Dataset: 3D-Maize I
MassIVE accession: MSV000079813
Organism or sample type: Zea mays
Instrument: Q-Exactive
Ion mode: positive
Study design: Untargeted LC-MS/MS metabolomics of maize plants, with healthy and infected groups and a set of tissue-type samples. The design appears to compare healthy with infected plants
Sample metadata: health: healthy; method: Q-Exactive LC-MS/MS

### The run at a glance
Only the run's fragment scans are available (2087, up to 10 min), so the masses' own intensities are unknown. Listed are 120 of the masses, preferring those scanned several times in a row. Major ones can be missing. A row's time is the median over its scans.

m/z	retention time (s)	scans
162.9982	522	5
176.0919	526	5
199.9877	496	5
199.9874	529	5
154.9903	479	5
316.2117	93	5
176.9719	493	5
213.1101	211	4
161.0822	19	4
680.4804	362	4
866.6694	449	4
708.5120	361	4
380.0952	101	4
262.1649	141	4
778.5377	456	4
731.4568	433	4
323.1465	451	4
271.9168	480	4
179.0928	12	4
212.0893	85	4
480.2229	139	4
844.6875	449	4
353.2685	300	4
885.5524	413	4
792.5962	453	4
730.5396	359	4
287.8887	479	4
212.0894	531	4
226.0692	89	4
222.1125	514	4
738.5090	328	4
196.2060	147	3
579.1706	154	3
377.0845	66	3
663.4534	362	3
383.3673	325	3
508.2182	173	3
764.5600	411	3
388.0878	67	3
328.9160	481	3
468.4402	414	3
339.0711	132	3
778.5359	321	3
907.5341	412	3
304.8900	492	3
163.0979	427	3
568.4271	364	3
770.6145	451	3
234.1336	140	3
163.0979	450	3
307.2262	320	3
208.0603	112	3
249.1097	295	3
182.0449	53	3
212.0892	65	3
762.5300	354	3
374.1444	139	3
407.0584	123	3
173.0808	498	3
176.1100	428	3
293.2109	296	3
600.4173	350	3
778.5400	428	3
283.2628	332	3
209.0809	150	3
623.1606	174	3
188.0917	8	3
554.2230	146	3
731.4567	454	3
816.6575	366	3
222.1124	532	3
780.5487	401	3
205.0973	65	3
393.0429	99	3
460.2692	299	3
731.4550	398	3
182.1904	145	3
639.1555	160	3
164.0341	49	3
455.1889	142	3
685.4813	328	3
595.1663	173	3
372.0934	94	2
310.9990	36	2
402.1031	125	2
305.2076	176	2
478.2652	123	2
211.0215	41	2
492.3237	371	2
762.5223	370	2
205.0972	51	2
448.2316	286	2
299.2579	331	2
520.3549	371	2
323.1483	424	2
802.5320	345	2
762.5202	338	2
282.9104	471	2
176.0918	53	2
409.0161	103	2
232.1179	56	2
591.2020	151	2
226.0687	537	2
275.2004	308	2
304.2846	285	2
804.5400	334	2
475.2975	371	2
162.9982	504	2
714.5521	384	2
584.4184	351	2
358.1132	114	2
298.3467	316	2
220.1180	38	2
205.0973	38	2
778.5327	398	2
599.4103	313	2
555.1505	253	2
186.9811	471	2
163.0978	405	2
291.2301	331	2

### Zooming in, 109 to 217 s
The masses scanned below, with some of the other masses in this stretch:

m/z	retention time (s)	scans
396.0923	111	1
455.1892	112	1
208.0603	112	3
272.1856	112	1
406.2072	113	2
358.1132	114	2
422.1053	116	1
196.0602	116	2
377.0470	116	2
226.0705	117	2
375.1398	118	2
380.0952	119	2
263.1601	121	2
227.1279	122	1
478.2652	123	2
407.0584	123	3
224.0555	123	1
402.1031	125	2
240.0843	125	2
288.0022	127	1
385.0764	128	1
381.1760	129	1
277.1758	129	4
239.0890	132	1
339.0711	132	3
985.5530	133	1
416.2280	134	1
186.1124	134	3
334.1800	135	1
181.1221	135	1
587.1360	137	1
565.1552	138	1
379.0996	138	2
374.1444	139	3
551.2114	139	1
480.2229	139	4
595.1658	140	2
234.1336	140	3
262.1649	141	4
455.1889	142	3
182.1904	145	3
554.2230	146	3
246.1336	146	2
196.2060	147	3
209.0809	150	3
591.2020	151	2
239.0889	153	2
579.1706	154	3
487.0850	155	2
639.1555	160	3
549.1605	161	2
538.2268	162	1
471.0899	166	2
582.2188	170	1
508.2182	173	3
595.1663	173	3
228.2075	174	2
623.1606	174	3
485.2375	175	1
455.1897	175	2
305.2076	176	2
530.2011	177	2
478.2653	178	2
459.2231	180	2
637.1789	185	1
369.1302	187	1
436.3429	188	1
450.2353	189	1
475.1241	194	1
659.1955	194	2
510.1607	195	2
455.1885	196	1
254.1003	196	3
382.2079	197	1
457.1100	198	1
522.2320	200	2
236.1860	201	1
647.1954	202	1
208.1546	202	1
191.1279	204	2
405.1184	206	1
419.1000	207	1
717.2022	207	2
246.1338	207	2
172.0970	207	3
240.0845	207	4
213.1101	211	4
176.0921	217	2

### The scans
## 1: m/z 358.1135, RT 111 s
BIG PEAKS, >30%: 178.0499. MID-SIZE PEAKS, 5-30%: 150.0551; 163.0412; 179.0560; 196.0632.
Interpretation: [M+H]+ of C15H19NO9; probably HMBOA + O-Hex, COc1ccc2c(c1)OC(OC1OC(CO)C(O)C(O)C1O)C(=O)N2 or a near isomer. (p = 0.75).
Fragment ions: m/z 178.0499 C9H8NO3+ | m/z 150.0551 C8H8NO2+

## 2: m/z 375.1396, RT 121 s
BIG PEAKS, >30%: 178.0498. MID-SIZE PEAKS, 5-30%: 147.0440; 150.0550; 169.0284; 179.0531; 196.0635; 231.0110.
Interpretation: Appears at about the same time as scan 1, and the two masses fit one molecule, C15H19NO9, as [M+H]+ there and [M+NH4]+ here. Tentatively HMBOA + O-Hex, COc1ccc2c(c1)OC(OC1OC(CO)C(O)C(O)C1O)C(=O)N2 or a related isomer (C15H19NO9, [M+NH4]+). (p = 0.70).
Fragment ions: m/z 196.0635 C12H8N2O+• | m/z 178.0498 C9H8NO3+ | m/z 150.0550 C8H8NO2+ | m/z 147.0440 C9H7O2+

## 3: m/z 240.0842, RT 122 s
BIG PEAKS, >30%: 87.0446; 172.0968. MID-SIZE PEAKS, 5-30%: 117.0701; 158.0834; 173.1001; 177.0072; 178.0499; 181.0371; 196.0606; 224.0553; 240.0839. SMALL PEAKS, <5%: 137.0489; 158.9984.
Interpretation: C9H15NNaO5+; most likely C9H15NO5 as [M+Na]+. No structure assigned. Another ion of the same compound would help confirm this. (p = 0.76).
Fragment ions: m/z 240.0839 C9H15NNaO5+ precursor | m/z 172.0968 C8H14NO3+ | m/z 117.0701 C9H9+ | m/z 87.0446 C4H7O2+

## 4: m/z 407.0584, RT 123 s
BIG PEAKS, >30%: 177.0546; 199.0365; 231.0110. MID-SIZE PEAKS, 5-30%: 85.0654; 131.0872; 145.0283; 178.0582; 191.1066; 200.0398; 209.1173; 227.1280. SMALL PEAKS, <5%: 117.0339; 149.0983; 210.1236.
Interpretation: Tentatively 2-Feruloylhydroxycitric acid, COc1cc(C=CC(=O)OC(C(=O)O)C(O)(CC(=O)O)C(=O)O)ccc1O or a related isomer (C16H16O11, [M+Na]+). (p = 0.51).
Fragment ions: m/z 231.0110 C6H8NaO8+ | m/z 199.0365 C10H8NaO3+ | m/z 191.1066 C12H15O2+ | m/z 177.0546 C10H9O3+ | m/z 145.0283 C9H5O2+ | m/z 117.0339 C8H5O+ | m/z 85.0654 C5H9O+
Ranked candidates for C16H16O11 [M+Na]+: 2-Feruloylhydroxycitric acid, COc1cc(C=CC(=O)OC(C(=O)O)C(O)(CC(=O)O)C(=O)O)ccc1O, p=38% | not listed, p=62%

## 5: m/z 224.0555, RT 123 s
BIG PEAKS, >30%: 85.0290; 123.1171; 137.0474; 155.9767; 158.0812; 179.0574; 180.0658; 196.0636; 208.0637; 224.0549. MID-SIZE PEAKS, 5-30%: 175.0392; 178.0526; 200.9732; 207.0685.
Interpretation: Ion formula C10H10NO5+; adduct and structure open. A better scan would help confirm this.

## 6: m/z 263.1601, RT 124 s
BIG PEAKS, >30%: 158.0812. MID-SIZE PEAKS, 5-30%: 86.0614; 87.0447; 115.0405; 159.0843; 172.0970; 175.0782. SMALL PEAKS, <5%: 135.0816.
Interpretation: Ion formula probably C11H23N2O5+. (p = 0.66). Likely class: Carboxylic acids and derivatives.
Fragment ions: m/z 172.0970 C8H14NO3+ | m/z 158.0812 C7H12NO3+ | m/z 135.0816 C9H11O+ | m/z 87.0447 C4H7O2+

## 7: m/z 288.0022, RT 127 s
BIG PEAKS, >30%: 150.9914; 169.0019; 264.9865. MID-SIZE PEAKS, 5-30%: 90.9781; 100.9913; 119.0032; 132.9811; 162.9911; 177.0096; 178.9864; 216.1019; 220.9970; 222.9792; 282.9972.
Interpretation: Probably not a sample metabolite as such: calcium adduct ion, CaC9H9N2O5Na+. (p = 0.73)

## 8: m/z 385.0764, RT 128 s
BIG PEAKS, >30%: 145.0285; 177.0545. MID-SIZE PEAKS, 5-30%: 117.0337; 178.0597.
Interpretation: Elutes with scan 4, and the two masses fit one molecule, C16H16O11, as [M+Na]+ there and [M+H]+ here. The ion is then C16H17O11+.
Fragment ions: m/z 177.0545 C10H9O3+ | m/z 145.0285 C9H5O2+ | m/z 117.0337 C8H5O+
Ranked candidates for C16H16O11 [M+H]+: 2-Feruloylhydroxycitric acid, COc1cc(C=CC(=O)OC(C(=O)O)C(O)(CC(=O)O)C(=O)O)ccc1O, p=43% | COc1cc(C=CC(=O)C(O)(C(=O)O)C(O)(CC(=O)O)C(=O)O)ccc1O, p=4% | not listed, p=53%

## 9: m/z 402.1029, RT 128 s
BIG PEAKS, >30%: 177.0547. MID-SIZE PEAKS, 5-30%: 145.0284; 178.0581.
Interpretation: Comes out with scan 4, and the two masses fit one molecule, C16H16O11, as [M+Na]+ there and [M+NH4]+ here. The ion is then C16H20NO11+.
Fragment ions: m/z 177.0547 C10H9O3+ | m/z 145.0284 C9H5O2+

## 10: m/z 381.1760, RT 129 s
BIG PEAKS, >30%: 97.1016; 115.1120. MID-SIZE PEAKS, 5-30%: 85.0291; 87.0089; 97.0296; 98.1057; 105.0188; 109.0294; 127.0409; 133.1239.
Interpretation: C16H29O10+; most likely C16H28O10 as [M+H]+. No structure assigned. (p = 0.97).
Fragment ions: m/z 115.1120 C7H15O+ | m/z 109.0294 C6H5O2+ | m/z 105.0188 C3H5O4+ | m/z 97.1016 C7H13+ | m/z 85.0291 C4H5O2+

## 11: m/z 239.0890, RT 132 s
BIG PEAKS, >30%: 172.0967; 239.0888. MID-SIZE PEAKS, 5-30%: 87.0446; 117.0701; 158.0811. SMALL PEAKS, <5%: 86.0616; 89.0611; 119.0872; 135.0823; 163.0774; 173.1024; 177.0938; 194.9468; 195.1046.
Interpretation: Ion formula C10H16NaO5+; adduct and structure open. Another ion of the same compound would help confirm this.

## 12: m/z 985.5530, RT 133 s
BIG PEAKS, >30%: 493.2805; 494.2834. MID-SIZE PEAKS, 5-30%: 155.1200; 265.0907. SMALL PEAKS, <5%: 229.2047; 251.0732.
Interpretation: Ion formula probably C56H73N8O8+. (p = 0.62)

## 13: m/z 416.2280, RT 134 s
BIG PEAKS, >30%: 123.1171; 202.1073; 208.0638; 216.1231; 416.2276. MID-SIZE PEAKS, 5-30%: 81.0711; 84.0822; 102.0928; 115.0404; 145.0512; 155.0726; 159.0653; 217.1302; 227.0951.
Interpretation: C20H34NO8+; most likely C20H33NO8 as [M+H]+. No structure assigned. A better scan would help confirm this. (p = 0.89).
Fragment ions: m/z 416.2276 C20H34NO8+ precursor | m/z 216.1231 C10H18NO4+ | m/z 202.1073 C9H16NO4+ | m/z 159.0653 C7H11O4+ | m/z 155.0726 C11H9N+• | m/z 123.1171 C9H15+

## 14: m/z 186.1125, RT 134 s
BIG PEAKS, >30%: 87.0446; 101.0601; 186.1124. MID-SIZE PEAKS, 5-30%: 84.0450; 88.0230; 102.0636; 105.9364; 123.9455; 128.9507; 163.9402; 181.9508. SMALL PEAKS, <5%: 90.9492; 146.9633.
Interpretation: Ion formula probably C9H16NO3+. (p = 0.78).
Fragment ions: m/z 186.1124 C9H16NO3+ precursor | m/z 101.0601 C5H9O2+ | m/z 87.0446 C4H7O2+ | m/z 84.0450 C4H6NO+

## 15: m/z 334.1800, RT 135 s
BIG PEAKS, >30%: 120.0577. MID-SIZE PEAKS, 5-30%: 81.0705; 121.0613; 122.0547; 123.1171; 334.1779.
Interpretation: C16H29ClNO4+; most likely C16H28ClNO4 as [M+H]+. No structure assigned. (p = 0.76).
Fragment ions: m/z 334.1779 C16H29ClNO4+ precursor | m/z 123.1171 C9H15+ | m/z 120.0577 C5H11ClN+ | m/z 81.0705 C6H9+
Ranked candidates for C16H28ClNO4 [M+H]+: CC1(C)CC(OC(=O)CCCC(=O)O)CC(C)(C)N1CCCl (in silico), p=14% | not listed, p=86%

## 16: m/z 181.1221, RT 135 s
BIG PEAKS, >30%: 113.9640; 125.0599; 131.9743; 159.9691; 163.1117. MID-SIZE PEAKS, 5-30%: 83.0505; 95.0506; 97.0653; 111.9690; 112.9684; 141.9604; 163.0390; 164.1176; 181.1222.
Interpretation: Ion formula C11H17O2+; adduct and structure open. A better scan would help confirm this. Much of the strong signal is not assigned to this ion.

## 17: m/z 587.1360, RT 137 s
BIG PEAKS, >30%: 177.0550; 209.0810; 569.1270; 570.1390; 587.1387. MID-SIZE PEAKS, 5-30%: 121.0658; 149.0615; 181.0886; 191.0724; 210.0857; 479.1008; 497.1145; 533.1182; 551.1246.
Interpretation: C26H28NaO14+; most likely C26H28O14 as [M+Na]+. No structure assigned. A better scan would help confirm this. (p = 0.88).
Fragment ions: m/z 587.1387 C26H28NaO14+ precursor | m/z 569.1270 C26H26NaO13+ | m/z 209.0810 C11H13O4+ | m/z 177.0550 C10H9O3+ | m/z 121.0658 C8H9O+
Ranked candidates for C26H28O14 [M+Na]+: Schaftoside, O=c1cc(-c2ccc(O)cc2)oc2c(C3OCC(O)C(O)C3O)c(O)c(C3OC(CO)C(O)C(O)C3O)c(O)c12, p=7% | Isoschaftoside, O=c1cc(-c2ccc(O)cc2)oc2c(C3OC(CO)C(O)C(O)C3O)c(O)c(C3OCC(O)C(O)C3O)c(O)c12, p=6% | Apigenin 6-C-glucoside 8-C-arabinoside, O=c1cc(-c2ccc(O)cc2)oc2c(C3OC(CO)C(O)C3O)c(O)c(C3OC(CO)C(O)C(O)C3O)c(O)c12, p=5% | COc1ccc(-c2cc(=O)c3c(O)c(C4OCC(O)C(O)C4O)c(O)c(C4OCC(O)C(O)C4O)c3o2)cc1O, p=3% | not listed, p=79%

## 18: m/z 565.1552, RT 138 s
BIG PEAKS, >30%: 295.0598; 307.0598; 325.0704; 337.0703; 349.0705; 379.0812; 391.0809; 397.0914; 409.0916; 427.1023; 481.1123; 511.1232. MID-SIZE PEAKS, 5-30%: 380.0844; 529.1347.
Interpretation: Comes out with scan 17, and the two masses fit one molecule, C26H28O14, as [M+Na]+ there and [M+H]+ here. Putatively Isoschaftoside (C26H28O14, [M+H]+): O=c1cc(-c2ccc(O)cc2)oc2c(C3OC(CO)C(O)C(O)C3O)c(O)c(C3OCC(O)C(O)C3O)c(O)c12. (Flavonoids).
Fragment ions: m/z 529.1347 C26H25O12+ | m/z 511.1232 C26H23O11+ | m/z 481.1123 C25H21O10+ | m/z 427.1023 C22H19O9+ | m/z 397.0914 C21H17O8+ | m/z 337.0703 C19H13O6+ | m/z 325.0704 C18H13O6+ | m/z 307.0598 C18H11O5+ | m/z 295.0598 C17H11O5+

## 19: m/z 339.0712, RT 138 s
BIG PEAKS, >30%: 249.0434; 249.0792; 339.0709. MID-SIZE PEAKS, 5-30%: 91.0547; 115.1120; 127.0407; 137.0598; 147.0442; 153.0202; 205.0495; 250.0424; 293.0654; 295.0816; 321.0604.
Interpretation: Ion formula C15H15O9+; adduct and structure open. A better scan would help confirm this.

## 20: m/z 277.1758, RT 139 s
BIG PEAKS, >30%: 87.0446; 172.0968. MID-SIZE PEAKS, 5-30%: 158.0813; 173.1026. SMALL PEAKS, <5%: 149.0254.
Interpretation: Ion formula probably C12H25N2O5+. (p = 0.90).
Fragment ions: m/z 172.0968 C8H14NO3+ | m/z 158.0813 C7H12NO3+ | m/z 87.0446 C4H7O2+

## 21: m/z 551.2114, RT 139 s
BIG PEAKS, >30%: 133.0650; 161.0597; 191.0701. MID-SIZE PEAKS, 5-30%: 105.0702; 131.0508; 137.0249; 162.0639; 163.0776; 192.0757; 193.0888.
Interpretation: C27H35O12+; most likely C27H34O12 as [M+H]+. No structure assigned. (p = 0.72).
Fragment ions: m/z 191.0701 C11H11O3+ | m/z 161.0597 C10H9O2+ | m/z 133.0650 C9H9O+ | m/z 105.0702 C8H9+

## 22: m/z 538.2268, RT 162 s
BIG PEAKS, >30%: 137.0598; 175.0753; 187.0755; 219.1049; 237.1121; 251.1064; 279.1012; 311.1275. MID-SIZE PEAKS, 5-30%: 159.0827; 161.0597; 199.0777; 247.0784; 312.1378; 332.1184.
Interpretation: Ion formula C26H36NO11+; adduct and structure open. (p = 1.00). Likely class: 2-arylbenzofuran flavonoids.
Fragment ions: m/z 332.1184 C10H22NO11+ | m/z 311.1275 C19H19O4+ | m/z 279.1012 C18H15O3+ | m/z 251.1064 C17H15O2+ | m/z 237.1121 C13H17O4+ | m/z 219.1049 C16H13N+• | m/z 187.0755 C12H11O2+ | m/z 175.0753 C11H11O2+ | m/z 161.0597 C10H9O2+ | m/z 137.0598 C8H9O2+

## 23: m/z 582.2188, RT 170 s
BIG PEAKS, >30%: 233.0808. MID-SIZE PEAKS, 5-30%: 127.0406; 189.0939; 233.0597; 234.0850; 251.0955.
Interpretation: C27H36NO13+; most likely C27H32O13 as [M+NH4]+. No structure assigned. (p = 0.98).
Fragment ions: m/z 251.0955 C16H13NO2+• | m/z 233.0808 C13H13O4+ | m/z 233.0597 C16H9O2+

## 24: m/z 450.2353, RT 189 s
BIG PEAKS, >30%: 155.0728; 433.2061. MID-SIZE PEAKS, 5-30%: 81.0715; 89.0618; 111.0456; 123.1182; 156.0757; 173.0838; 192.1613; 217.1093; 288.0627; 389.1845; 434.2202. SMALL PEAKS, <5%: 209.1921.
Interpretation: Ion formula probably C20H36NO10+. (p = 0.88).
Fragment ions: m/z 433.2061 C20H33O10+ | m/z 217.1093 C13H15NO2+• | m/z 173.0838 C11H11NO+• | m/z 155.0728 C11H9N+•

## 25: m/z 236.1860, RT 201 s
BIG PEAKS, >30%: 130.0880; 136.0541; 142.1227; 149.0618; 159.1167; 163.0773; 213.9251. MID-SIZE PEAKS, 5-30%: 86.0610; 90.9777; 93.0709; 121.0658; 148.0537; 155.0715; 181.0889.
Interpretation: Formula: undetermined. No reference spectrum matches.

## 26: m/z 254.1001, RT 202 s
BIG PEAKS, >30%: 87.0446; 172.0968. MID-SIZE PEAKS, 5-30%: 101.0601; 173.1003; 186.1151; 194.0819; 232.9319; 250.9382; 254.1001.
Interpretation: C10H17NNaO5+; most likely C10H17NO5 as [M+Na]+. No structure assigned. (p = 0.91). Likely class: Carboxylic acids and derivatives. Another ion of the same compound would help confirm this.
Fragment ions: m/z 254.1001 C10H17NNaO5+ precursor | m/z 194.0819 C10H12NO3+ | m/z 172.0968 C8H14NO3+ | m/z 101.0601 C5H9O2+ | m/z 87.0446 C4H7O2+

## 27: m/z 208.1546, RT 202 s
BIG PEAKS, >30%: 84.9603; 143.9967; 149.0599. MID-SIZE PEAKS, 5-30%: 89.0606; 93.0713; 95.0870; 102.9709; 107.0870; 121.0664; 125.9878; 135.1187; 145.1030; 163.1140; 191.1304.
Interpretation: Ion formula probably C9H22NO4+. Another ion of the same compound would help confirm this. Much of the strong signal is not assigned to this ion.

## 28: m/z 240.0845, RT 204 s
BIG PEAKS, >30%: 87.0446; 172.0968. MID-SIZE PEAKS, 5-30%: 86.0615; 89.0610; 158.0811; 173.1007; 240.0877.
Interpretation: C9H15NNaO5+; most likely C9H15NO5 as [M+Na]+. No structure assigned. (p = 0.92). Likely class: Carboxylic acids and derivatives. Another ion of the same compound would help confirm this.
Fragment ions: m/z 172.0968 C8H14NO3+ | m/z 158.0811 C7H12NO3+ | m/z 87.0446 C4H7O2+

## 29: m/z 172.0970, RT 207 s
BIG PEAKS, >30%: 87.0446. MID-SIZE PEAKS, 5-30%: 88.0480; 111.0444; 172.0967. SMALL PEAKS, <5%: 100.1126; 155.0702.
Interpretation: Ion formula C8H14NO3+; adduct and structure open. (p = 0.99).
Fragment ions: m/z 172.0967 C8H14NO3+ precursor | m/z 155.0702 C8H11O3+ | m/z 111.0444 C6H7O2+ | m/z 100.1126 C6H14N+ | m/z 87.0446 C4H7O2+

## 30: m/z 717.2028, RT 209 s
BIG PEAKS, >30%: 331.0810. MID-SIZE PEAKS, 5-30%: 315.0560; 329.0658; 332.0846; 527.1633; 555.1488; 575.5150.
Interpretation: C34H37O17+ fits the precursor's mass; [M+H]+ of C34H36O17. Structure not assigned.
Fragment ions: m/z 555.1488 C28H27O12+ | m/z 331.0810 C17H15O7+ | m/z 329.0658 C17H13O7+ | m/z 315.0560 C9H15O12+

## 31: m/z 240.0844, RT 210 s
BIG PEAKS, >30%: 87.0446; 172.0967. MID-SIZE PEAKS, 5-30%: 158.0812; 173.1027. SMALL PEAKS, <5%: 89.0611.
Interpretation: C9H15NNaO5+; most likely C9H15NO5 as [M+Na]+. No structure assigned. (p = 0.92). Likely class: Carboxylic acids and derivatives. Another ion of the same compound would help confirm this.
Fragment ions: m/z 172.0967 C8H14NO3+ | m/z 158.0812 C7H12NO3+ | m/z 87.0446 C4H7O2+

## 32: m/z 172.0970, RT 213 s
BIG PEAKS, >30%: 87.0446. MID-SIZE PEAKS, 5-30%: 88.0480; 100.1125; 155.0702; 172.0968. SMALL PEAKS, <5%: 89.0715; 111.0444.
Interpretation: Ion formula C8H14NO3+; adduct and structure open. (p = 0.99).
Fragment ions: m/z 172.0968 C8H14NO3+ precursor | m/z 155.0702 C8H11O3+ | m/z 111.0444 C6H7O2+ | m/z 100.1125 C6H14N+ | m/z 87.0446 C4H7O2+

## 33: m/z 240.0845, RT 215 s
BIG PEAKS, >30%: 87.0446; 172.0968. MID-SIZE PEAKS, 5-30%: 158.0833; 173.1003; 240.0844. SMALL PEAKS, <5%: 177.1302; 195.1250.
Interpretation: C9H15NNaO5+; most likely C9H15NO5 as [M+Na]+. No structure assigned. (p = 0.92). Likely class: Carboxylic acids and derivatives. Another ion of the same compound would help confirm this.
Fragment ions: m/z 240.0844 C9H15NNaO5+ precursor | m/z 172.0968 C8H14NO3+ | m/z 87.0446 C4H7O2+

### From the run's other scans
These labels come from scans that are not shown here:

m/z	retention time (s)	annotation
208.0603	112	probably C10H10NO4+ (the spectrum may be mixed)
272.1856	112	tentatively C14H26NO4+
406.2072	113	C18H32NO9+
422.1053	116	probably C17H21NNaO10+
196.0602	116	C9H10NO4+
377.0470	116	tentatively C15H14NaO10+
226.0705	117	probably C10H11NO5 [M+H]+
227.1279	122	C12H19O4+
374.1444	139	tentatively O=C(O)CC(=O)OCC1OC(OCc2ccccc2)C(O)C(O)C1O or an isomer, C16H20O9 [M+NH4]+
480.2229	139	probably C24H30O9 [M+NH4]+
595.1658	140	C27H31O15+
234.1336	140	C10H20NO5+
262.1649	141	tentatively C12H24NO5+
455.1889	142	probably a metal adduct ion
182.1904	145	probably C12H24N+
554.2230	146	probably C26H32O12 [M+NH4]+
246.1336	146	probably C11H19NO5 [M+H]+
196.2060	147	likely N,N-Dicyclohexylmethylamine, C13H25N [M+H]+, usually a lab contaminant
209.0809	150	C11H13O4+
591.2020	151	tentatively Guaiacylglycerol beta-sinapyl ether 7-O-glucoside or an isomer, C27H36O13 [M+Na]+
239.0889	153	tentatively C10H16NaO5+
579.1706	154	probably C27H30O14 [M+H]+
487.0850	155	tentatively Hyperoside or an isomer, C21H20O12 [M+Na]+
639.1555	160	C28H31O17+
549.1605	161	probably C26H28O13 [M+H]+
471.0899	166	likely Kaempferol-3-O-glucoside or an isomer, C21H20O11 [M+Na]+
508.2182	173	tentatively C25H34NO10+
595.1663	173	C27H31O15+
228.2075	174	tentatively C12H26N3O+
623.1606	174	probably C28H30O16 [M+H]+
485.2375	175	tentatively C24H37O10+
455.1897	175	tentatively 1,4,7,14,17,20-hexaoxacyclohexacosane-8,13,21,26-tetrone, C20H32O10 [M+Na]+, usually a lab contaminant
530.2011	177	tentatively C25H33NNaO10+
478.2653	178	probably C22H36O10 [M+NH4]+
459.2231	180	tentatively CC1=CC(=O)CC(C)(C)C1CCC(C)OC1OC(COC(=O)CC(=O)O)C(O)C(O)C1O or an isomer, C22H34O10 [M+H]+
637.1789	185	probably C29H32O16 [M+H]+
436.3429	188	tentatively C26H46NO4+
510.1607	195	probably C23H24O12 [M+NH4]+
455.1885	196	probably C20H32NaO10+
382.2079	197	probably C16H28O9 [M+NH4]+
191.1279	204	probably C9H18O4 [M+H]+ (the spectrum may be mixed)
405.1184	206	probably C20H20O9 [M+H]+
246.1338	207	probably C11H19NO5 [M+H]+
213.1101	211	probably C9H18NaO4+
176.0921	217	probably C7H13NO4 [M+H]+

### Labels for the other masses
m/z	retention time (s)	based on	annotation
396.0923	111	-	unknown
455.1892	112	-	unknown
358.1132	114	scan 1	likely HMBOA + O-Hex or an isomer, C15H19NO9 [M+H]+
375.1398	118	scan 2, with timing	probably [M+NH4]+ of the molecule that gives 358.1132 (likely HMBOA + O-Hex or an isomer)
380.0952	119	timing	probably [M+Na]+ of the molecule that gives 358.1132 (likely HMBOA + O-Hex or an isomer)
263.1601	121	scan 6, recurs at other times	tentatively C11H23N2O5+ (perhaps background, or a peak's tail)
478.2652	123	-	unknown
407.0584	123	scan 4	tentatively 2-Feruloylhydroxycitric acid or an isomer, C16H16O11 [M+Na]+
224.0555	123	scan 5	probably C10H10NO5+
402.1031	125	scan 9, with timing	probably [M+NH4]+ of the molecule that gives 407.0584 (tentatively 2-Feruloylhydroxycitric acid or an isomer)
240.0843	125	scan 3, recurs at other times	probably C9H15NO5 [M+Na]+ (perhaps background, or a peak's tail)
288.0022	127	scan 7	probably a calcium adduct ion
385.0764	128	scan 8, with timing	probably [M+H]+ of the molecule that gives 407.0584 (tentatively 2-Feruloylhydroxycitric acid or an isomer)
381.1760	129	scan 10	probably C16H28O10 [M+H]+
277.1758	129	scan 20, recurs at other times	tentatively C12H25N2O5+ (perhaps background, or a peak's tail)
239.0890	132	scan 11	probably C10H16NaO5+
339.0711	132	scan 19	probably C15H15O9+
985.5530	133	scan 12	tentatively C56H73N8O8+
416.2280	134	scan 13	probably C20H33NO8 [M+H]+
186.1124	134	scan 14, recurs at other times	tentatively C9H16NO3+ (perhaps background, or a peak's tail)
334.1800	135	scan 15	probably C16H28ClNO4 [M+H]+
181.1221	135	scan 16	probably C11H17O2+ (the spectrum may be mixed)
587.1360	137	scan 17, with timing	probably [M+Na]+ of the molecule that gives 565.1552 (putatively Isoschaftoside)
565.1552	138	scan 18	putatively Isoschaftoside, C26H28O14 [M+H]+
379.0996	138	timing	probably [M+Na]+ of the molecule that gives 374.1444 (tentatively O=C(O)CC(=O)OCC1OC(OCc2ccccc2)C(O)C(O)C1O or an isomer)
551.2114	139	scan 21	probably C27H34O12 [M+H]+
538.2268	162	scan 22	C26H36NO11+
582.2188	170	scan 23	probably C27H32O13 [M+NH4]+
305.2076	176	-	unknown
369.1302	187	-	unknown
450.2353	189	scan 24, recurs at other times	tentatively C20H36NO10+ (perhaps background, or a peak's tail)
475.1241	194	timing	probably [M+H-H2O]+ of the molecule that gives 510.1607 (C23H24O12)
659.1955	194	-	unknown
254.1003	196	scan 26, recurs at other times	probably C10H17NO5 [M+Na]+ (perhaps background, or a peak's tail)
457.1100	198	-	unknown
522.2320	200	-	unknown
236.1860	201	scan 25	unknown
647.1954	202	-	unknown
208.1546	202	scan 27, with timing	probably [M+NH4]+ of the molecule that gives 191.1279 (C9H18O4)
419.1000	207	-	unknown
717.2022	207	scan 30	probably C34H36O17 [M+H]+
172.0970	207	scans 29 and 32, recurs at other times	C8H14NO3+ (perhaps background, or a peak's tail)
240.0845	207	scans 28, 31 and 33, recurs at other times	probably C9H15NO5 [M+Na]+ (perhaps background, or a peak's tail)

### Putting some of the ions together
- At 114 s, 3 masses probably come from one molecule, likely HMBOA + O-Hex or an isomer (C15H19NO9): 358.1132 [M+H]+, 380.0952 [M+Na]+ and 375.1398 [M+NH4]+.
- At 123 s, 3 masses probably come from one molecule, tentatively 2-Feruloylhydroxycitric acid or an isomer (C16H16O11): 407.0584 [M+Na]+, 385.0764 [M+H]+ and 402.1031 [M+NH4]+.
- At 138 s, 2 masses probably come from one molecule, putatively Isoschaftoside (C26H28O14): 565.1552 [M+H]+ and 587.1360 [M+Na]+.
- At 139 s, 2 masses probably come from one molecule, tentatively O=C(O)CC(=O)OCC1OC(OCc2ccccc2)C(O)C(O)C1O or an isomer (C16H20O9): 374.1444 [M+NH4]+ and 379.0996 [M+Na]+.
- At 195 s, 2 masses probably come from one molecule, C23H24O12: 510.1607 [M+NH4]+ and 475.1241 [M+H-H2O]+.
- At 204 s, 2 masses probably come from one molecule, C9H18O4: 191.1279 [M+H]+ and 208.1546 [M+NH4]+.